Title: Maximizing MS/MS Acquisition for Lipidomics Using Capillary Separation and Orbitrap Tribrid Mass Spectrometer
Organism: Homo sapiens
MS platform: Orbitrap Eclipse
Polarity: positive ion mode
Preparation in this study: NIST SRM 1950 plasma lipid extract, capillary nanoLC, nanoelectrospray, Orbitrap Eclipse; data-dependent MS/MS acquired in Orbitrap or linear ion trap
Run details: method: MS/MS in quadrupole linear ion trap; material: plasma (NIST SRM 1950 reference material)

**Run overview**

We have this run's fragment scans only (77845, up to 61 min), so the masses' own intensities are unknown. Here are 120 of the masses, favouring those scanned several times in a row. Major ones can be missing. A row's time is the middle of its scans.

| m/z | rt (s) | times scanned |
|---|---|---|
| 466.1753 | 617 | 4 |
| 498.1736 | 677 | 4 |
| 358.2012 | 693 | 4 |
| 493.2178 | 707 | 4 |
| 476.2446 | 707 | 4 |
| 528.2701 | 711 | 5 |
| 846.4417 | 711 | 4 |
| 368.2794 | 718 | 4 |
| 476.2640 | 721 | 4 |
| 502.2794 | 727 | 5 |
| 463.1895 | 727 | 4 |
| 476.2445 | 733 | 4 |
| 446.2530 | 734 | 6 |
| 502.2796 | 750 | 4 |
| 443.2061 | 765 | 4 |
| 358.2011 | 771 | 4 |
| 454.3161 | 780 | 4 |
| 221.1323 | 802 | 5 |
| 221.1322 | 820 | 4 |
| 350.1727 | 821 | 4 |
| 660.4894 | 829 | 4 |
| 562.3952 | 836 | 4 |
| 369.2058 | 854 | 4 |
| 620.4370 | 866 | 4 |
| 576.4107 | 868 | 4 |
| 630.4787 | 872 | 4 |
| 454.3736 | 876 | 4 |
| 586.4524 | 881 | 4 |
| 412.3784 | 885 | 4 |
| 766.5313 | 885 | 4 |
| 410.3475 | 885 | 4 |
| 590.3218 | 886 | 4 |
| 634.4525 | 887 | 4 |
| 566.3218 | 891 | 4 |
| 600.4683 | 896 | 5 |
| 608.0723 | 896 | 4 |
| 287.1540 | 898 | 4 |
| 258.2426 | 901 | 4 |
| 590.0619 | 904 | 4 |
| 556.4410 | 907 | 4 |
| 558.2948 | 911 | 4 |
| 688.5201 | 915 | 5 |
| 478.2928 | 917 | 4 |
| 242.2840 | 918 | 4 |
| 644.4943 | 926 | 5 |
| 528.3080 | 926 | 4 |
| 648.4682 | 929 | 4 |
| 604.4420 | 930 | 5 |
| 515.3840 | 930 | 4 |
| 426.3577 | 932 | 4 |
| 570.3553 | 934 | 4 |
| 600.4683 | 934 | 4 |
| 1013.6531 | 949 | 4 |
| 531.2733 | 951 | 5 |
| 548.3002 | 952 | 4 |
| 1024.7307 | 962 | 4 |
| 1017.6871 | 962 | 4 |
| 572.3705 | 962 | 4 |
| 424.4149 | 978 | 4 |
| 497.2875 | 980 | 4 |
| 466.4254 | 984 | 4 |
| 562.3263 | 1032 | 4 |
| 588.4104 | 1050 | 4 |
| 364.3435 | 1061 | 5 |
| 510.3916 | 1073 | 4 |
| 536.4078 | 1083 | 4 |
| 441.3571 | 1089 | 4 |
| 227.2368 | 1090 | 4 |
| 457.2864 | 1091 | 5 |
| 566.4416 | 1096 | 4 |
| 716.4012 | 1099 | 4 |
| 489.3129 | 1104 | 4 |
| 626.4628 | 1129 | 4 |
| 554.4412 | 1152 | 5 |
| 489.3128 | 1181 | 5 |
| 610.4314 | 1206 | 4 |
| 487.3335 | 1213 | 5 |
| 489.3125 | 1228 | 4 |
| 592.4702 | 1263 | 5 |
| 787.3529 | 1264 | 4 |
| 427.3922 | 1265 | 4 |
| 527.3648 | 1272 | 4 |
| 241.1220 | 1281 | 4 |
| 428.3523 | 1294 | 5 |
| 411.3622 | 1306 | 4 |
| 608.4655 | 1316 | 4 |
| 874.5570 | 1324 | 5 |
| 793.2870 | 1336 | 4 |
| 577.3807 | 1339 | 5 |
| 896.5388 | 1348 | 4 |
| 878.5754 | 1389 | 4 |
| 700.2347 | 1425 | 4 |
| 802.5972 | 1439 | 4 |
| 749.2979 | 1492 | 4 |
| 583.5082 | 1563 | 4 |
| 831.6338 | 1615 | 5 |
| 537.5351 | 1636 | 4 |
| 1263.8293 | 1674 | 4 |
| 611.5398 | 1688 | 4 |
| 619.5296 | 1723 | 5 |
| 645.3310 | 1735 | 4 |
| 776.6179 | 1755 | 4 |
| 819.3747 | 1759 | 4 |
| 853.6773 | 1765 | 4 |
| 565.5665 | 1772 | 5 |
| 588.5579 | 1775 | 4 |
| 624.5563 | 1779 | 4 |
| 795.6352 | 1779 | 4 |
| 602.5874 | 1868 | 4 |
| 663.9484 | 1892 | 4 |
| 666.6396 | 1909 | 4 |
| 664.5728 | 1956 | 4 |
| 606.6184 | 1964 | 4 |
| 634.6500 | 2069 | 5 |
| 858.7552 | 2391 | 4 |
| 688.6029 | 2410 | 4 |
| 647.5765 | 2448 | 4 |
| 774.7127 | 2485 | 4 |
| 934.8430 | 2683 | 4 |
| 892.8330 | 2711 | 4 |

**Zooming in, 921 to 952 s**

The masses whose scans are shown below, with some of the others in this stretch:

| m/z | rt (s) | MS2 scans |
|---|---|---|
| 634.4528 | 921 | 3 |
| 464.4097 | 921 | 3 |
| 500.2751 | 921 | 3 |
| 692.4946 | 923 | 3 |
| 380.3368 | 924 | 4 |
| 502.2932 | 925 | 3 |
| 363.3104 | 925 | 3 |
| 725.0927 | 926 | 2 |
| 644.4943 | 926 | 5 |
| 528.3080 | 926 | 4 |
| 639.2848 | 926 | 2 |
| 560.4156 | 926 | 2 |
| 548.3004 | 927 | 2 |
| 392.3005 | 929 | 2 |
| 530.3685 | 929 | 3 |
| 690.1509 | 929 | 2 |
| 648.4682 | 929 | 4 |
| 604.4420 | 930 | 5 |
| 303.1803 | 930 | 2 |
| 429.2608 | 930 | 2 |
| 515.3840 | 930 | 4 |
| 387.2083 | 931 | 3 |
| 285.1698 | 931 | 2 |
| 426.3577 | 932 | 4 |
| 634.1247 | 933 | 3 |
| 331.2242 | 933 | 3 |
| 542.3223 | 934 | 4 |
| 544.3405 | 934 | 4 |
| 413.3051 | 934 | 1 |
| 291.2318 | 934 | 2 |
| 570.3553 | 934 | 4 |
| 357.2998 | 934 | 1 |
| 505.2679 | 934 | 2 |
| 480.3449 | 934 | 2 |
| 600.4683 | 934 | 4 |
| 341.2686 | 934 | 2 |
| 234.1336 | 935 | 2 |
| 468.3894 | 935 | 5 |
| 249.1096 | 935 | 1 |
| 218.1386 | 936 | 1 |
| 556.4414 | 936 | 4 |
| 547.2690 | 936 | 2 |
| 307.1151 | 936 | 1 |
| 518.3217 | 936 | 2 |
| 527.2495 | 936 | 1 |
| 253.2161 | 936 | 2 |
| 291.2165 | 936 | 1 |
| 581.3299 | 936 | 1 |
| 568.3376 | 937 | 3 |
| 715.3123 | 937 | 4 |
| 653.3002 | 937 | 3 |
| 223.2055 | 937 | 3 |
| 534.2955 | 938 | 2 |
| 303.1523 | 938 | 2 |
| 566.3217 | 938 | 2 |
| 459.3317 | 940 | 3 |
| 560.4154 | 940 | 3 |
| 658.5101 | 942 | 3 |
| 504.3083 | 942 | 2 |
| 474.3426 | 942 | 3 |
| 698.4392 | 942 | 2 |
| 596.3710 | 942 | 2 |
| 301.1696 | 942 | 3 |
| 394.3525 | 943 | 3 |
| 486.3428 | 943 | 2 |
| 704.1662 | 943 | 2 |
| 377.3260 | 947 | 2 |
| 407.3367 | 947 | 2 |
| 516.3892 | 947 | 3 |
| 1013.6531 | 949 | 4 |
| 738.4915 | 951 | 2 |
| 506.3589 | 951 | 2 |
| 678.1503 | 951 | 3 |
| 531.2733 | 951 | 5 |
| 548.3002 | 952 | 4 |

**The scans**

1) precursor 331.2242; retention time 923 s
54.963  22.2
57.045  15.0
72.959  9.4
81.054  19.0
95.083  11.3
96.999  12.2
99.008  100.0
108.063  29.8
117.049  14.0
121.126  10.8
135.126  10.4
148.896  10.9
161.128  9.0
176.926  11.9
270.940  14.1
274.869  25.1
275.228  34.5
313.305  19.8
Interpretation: Tentative composition C19H32NaO3+. Another ion of the same compound would help confirm this.

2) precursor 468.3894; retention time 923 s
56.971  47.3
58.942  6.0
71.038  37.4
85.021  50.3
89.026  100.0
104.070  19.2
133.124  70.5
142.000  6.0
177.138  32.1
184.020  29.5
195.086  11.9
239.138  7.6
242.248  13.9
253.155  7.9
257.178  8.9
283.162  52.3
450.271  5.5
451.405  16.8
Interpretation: Tentative composition C24H54NO7+. This scan alone may not settle the call.

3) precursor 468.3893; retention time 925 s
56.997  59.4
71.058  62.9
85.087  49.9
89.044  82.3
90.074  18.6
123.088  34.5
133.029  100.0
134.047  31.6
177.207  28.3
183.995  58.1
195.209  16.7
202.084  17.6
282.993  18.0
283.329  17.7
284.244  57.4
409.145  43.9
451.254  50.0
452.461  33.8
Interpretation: Tentative composition C24H54NO7+. This scan alone may not settle the call. Some main peaks are unassigned, so the spectrum may be mixed.

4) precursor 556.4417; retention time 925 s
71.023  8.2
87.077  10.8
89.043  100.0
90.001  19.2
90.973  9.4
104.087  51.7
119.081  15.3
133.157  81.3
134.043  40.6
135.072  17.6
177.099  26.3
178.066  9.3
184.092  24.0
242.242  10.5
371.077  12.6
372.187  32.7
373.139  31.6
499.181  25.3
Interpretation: Ion formula C28H62NO9+; adduct and structure open. This scan alone may not settle the call. Some main peaks are unassigned, so the spectrum may be mixed.

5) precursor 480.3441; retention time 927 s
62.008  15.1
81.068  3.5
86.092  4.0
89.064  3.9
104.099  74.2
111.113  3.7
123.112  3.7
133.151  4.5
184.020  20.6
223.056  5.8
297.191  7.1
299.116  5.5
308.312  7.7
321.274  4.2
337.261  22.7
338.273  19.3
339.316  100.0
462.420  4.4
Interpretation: Tentative composition C24H51NO6P+. This scan alone may not settle the call.

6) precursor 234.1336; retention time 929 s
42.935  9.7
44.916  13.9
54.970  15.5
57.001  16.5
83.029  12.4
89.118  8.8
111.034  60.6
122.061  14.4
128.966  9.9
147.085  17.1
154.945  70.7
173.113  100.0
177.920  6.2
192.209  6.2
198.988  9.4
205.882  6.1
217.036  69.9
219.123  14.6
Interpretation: Tentative composition C10H20NO5+. Some main peaks are unassigned, so the spectrum may be mixed.

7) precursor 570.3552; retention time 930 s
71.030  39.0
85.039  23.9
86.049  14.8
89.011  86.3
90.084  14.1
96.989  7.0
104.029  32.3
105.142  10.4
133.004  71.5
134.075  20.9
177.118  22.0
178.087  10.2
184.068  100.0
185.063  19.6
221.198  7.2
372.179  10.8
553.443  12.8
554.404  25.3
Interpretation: Ion formula C30H53NO7P+; adduct and structure open. This scan alone may not settle the call. Some main peaks are unassigned, so the spectrum may be mixed.

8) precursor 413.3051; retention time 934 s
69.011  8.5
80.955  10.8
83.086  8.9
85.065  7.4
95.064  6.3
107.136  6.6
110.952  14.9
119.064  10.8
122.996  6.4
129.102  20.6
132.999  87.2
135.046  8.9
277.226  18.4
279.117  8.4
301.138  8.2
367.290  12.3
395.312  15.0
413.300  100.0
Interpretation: No formula scored well. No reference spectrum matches.

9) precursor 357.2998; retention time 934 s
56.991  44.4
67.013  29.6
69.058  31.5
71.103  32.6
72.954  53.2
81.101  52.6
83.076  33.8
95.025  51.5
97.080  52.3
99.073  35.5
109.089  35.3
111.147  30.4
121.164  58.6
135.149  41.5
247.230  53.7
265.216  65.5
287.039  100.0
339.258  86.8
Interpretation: Tentative composition C21H41O4+. This scan alone may not settle the call. Some main peaks are unassigned, so the spectrum may be mixed.

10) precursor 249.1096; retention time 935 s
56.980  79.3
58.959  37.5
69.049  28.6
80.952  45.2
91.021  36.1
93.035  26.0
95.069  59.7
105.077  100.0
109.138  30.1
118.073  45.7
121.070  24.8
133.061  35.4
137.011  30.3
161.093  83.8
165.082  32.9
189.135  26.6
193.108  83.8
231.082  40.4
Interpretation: Ion formula C12H18NaO4+; adduct and structure open. Another ion of the same compound would help confirm this. Some main peaks are unassigned, so the spectrum may be mixed.

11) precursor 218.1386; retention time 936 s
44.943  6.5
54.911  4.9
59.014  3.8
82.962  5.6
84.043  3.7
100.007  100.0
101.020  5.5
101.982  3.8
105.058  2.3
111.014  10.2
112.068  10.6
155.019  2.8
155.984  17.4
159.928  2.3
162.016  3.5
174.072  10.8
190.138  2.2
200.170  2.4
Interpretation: Tentative composition C10H20NO4+. Some main peaks are unassigned, so the spectrum may be mixed.

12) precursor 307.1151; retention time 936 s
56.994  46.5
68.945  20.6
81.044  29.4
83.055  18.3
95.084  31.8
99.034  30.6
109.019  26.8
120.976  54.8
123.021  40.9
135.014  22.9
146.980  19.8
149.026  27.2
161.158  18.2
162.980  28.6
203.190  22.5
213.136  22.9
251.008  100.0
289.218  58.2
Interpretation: Tentative composition C14H20NaO6+.

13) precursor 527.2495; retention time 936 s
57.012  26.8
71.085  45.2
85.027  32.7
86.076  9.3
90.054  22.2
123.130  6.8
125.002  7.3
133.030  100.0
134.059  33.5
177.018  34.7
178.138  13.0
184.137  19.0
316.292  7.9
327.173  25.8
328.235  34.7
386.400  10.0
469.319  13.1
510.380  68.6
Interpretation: No formula scored well. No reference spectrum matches.

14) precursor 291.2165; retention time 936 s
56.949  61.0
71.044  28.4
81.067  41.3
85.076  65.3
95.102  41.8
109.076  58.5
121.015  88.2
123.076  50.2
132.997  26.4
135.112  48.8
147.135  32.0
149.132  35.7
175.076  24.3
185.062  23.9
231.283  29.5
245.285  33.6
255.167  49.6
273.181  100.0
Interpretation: No formula scored well. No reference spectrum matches.

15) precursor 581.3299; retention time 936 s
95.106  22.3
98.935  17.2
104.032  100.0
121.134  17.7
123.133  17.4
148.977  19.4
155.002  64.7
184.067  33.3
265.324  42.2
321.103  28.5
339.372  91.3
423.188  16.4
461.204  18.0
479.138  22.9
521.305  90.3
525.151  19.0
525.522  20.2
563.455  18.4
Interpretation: No formula scored well. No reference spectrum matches.

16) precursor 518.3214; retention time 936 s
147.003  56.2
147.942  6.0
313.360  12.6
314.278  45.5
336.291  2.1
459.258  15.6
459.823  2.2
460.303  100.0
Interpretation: Ion formula C24H50NNaO7P+; adduct and structure open. This scan alone may not settle the call. Some main peaks are unassigned, so the spectrum may be mixed.

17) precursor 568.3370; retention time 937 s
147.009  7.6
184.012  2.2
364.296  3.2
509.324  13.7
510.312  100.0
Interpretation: Ion formula C28H52NNaO7P+; adduct and structure open. This scan alone may not settle the call.

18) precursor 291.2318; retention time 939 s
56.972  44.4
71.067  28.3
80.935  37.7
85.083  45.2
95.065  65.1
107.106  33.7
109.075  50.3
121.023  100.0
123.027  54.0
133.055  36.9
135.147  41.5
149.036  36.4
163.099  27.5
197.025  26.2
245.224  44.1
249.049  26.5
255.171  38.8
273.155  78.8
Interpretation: Tentative composition C19H31O2+. This scan alone may not settle the call. Some main peaks are unassigned, so the spectrum may be mixed.

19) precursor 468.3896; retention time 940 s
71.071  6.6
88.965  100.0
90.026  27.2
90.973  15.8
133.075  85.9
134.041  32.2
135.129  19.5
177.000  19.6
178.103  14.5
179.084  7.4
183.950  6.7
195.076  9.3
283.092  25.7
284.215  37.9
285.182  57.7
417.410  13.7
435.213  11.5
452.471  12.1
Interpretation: Tentative composition C24H54NO7+. This scan alone may not settle the call. Some main peaks are unassigned, so the spectrum may be mixed.

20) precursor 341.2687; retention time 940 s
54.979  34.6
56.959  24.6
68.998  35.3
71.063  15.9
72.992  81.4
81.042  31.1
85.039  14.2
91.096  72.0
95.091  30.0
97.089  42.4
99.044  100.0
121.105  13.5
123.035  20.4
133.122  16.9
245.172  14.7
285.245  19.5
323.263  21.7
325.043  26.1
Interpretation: Tentative composition C20H37O4+. Some main peaks are unassigned, so the spectrum may be mixed.

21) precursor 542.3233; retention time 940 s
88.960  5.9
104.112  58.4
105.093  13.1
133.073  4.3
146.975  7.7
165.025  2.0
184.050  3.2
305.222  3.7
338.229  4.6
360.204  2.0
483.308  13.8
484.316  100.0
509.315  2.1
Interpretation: Tentative composition C26H50NNaO7P+. This scan alone may not settle the call.
Assigned peaks:
- 338.229 C17H33NNaO4+

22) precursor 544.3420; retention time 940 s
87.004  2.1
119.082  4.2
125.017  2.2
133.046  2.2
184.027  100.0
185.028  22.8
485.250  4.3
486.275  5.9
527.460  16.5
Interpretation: Tentative composition C28H51NO7P+. This scan alone may not settle the call.
Assigned peaks:
- 184.027 C8H9O3P+•

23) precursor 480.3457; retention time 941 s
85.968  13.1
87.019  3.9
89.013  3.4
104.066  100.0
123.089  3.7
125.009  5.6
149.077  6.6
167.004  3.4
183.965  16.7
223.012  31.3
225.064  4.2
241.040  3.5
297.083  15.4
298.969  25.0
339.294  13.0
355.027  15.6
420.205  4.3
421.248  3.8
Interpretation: Tentative composition C24H51NO6P+. This scan alone may not settle the call. Some main peaks are unassigned, so the spectrum may be mixed.

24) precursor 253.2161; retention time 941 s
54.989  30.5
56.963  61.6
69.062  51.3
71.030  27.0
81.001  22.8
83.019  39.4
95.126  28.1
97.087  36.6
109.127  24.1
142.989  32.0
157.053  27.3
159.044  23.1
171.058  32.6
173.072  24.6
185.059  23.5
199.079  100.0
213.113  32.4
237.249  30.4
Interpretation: Tentative composition C16H29O2+. Some main peaks are unassigned, so the spectrum may be mixed.

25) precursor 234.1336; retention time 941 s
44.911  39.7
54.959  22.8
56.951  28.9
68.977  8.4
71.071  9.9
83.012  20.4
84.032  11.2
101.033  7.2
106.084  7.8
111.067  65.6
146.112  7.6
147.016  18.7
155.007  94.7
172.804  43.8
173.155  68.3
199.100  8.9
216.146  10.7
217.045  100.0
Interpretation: Tentative composition C10H20NO5+. Some main peaks are unassigned, so the spectrum may be mixed.

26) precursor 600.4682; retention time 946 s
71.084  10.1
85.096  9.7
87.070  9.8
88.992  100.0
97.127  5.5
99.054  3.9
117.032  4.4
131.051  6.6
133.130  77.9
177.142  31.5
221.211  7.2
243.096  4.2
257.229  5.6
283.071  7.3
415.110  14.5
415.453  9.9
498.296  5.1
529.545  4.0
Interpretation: Tentative composition C30H66NO10+. This scan alone may not settle the call. Some main peaks are unassigned, so the spectrum may be mixed.

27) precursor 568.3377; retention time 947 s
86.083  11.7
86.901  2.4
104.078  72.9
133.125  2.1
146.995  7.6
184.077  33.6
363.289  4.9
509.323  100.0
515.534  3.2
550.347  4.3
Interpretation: Tentative composition C28H52NNaO7P+. This scan alone may not settle the call.

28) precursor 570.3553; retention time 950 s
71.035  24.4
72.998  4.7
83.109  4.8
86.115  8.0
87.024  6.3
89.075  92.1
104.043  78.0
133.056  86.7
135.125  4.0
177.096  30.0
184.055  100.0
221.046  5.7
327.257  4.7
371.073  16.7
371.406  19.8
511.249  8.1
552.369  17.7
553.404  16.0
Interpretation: Ion formula C30H53NO7P+; adduct and structure open. This scan alone may not settle the call. Some main peaks are unassigned, so the spectrum may be mixed.

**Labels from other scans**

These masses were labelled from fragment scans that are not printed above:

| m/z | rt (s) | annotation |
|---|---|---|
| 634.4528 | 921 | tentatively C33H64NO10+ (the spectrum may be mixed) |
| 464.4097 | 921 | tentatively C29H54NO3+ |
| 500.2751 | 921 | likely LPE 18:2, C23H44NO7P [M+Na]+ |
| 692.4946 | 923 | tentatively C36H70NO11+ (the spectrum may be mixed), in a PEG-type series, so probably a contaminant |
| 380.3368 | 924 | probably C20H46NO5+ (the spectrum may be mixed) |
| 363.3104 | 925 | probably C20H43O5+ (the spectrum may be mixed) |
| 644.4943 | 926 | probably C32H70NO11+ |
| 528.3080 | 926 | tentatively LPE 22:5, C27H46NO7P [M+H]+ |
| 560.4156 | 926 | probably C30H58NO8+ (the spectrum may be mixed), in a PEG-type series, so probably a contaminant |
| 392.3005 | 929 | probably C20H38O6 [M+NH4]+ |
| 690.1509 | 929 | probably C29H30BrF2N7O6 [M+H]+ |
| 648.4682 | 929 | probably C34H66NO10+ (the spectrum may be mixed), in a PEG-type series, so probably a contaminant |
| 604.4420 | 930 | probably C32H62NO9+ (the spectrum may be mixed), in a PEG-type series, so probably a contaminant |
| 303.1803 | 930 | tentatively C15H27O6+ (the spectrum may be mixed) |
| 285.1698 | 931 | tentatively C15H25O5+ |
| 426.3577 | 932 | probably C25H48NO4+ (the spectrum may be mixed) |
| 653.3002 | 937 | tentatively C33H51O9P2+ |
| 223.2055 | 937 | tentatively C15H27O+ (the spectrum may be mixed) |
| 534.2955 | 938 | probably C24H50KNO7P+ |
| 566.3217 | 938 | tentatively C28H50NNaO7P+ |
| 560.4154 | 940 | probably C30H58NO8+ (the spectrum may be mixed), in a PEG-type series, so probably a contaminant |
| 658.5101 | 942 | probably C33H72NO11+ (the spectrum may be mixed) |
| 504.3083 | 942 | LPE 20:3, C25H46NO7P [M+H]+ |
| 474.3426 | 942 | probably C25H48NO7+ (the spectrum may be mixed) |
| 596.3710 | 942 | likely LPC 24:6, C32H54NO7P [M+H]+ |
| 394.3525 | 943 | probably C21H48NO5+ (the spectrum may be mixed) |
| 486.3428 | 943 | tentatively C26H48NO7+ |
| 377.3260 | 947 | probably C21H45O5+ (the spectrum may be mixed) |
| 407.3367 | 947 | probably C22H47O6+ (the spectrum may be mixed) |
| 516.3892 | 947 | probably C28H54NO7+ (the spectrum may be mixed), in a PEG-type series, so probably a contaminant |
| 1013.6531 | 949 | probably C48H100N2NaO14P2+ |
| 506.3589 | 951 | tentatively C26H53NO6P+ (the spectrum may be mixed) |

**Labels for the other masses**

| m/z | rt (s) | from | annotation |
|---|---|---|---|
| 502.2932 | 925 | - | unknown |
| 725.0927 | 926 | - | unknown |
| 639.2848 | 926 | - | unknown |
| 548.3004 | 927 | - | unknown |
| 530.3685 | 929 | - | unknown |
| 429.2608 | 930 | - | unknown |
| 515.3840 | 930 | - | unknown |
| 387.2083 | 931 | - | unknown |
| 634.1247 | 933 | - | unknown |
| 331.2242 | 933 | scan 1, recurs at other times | tentatively C19H32NaO3+ (perhaps background, or a peak's tail) |
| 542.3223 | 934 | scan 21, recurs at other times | tentatively C26H50NNaO7P+ (perhaps background, or a peak's tail) |
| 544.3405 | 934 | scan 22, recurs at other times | tentatively C28H51NO7P+ (perhaps background, or a peak's tail) |
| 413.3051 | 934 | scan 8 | unknown |
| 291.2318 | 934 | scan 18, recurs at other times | tentatively C19H31O2+ (the spectrum may be mixed) (perhaps background, or a peak's tail) |
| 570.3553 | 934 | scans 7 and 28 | probably C30H53NO7P+ (the spectrum may be mixed) |
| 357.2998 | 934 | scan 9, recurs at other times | tentatively C21H41O4+ (the spectrum may be mixed) (perhaps background, or a peak's tail) |
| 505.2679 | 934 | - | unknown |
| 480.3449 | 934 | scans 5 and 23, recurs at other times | tentatively C24H51NO6P+ (perhaps background, or a peak's tail) |
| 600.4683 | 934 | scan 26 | tentatively C30H66NO10+ (the spectrum may be mixed) |
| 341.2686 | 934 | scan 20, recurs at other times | tentatively C20H37O4+ (the spectrum may be mixed) (perhaps background, or a peak's tail) |
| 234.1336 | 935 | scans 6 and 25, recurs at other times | tentatively C10H20NO5+ (the spectrum may be mixed) (perhaps background, or a peak's tail) |
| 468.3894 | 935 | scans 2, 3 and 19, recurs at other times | tentatively C24H54NO7+ (perhaps background, or a peak's tail) |
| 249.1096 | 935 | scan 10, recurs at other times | probably C12H18NaO4+ (the spectrum may be mixed) (perhaps background, or a peak's tail) |
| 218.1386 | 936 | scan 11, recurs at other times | tentatively C10H20NO4+ (the spectrum may be mixed) (perhaps background, or a peak's tail) |
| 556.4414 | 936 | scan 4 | probably C28H62NO9+ (the spectrum may be mixed) |
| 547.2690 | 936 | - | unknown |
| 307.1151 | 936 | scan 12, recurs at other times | tentatively C14H20NaO6+ (perhaps background, or a peak's tail) |
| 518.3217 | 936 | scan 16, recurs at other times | probably C24H50NNaO7P+ (the spectrum may be mixed) (perhaps background, or a peak's tail) |
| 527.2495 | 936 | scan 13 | unknown |
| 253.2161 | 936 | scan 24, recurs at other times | tentatively C16H29O2+ (the spectrum may be mixed) (perhaps background, or a peak's tail) |
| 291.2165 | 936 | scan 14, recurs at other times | unknown (perhaps background, or a peak's tail) |
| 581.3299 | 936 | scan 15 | unknown |
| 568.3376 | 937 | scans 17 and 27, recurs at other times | probably C28H52NNaO7P+ (perhaps background, or a peak's tail) |
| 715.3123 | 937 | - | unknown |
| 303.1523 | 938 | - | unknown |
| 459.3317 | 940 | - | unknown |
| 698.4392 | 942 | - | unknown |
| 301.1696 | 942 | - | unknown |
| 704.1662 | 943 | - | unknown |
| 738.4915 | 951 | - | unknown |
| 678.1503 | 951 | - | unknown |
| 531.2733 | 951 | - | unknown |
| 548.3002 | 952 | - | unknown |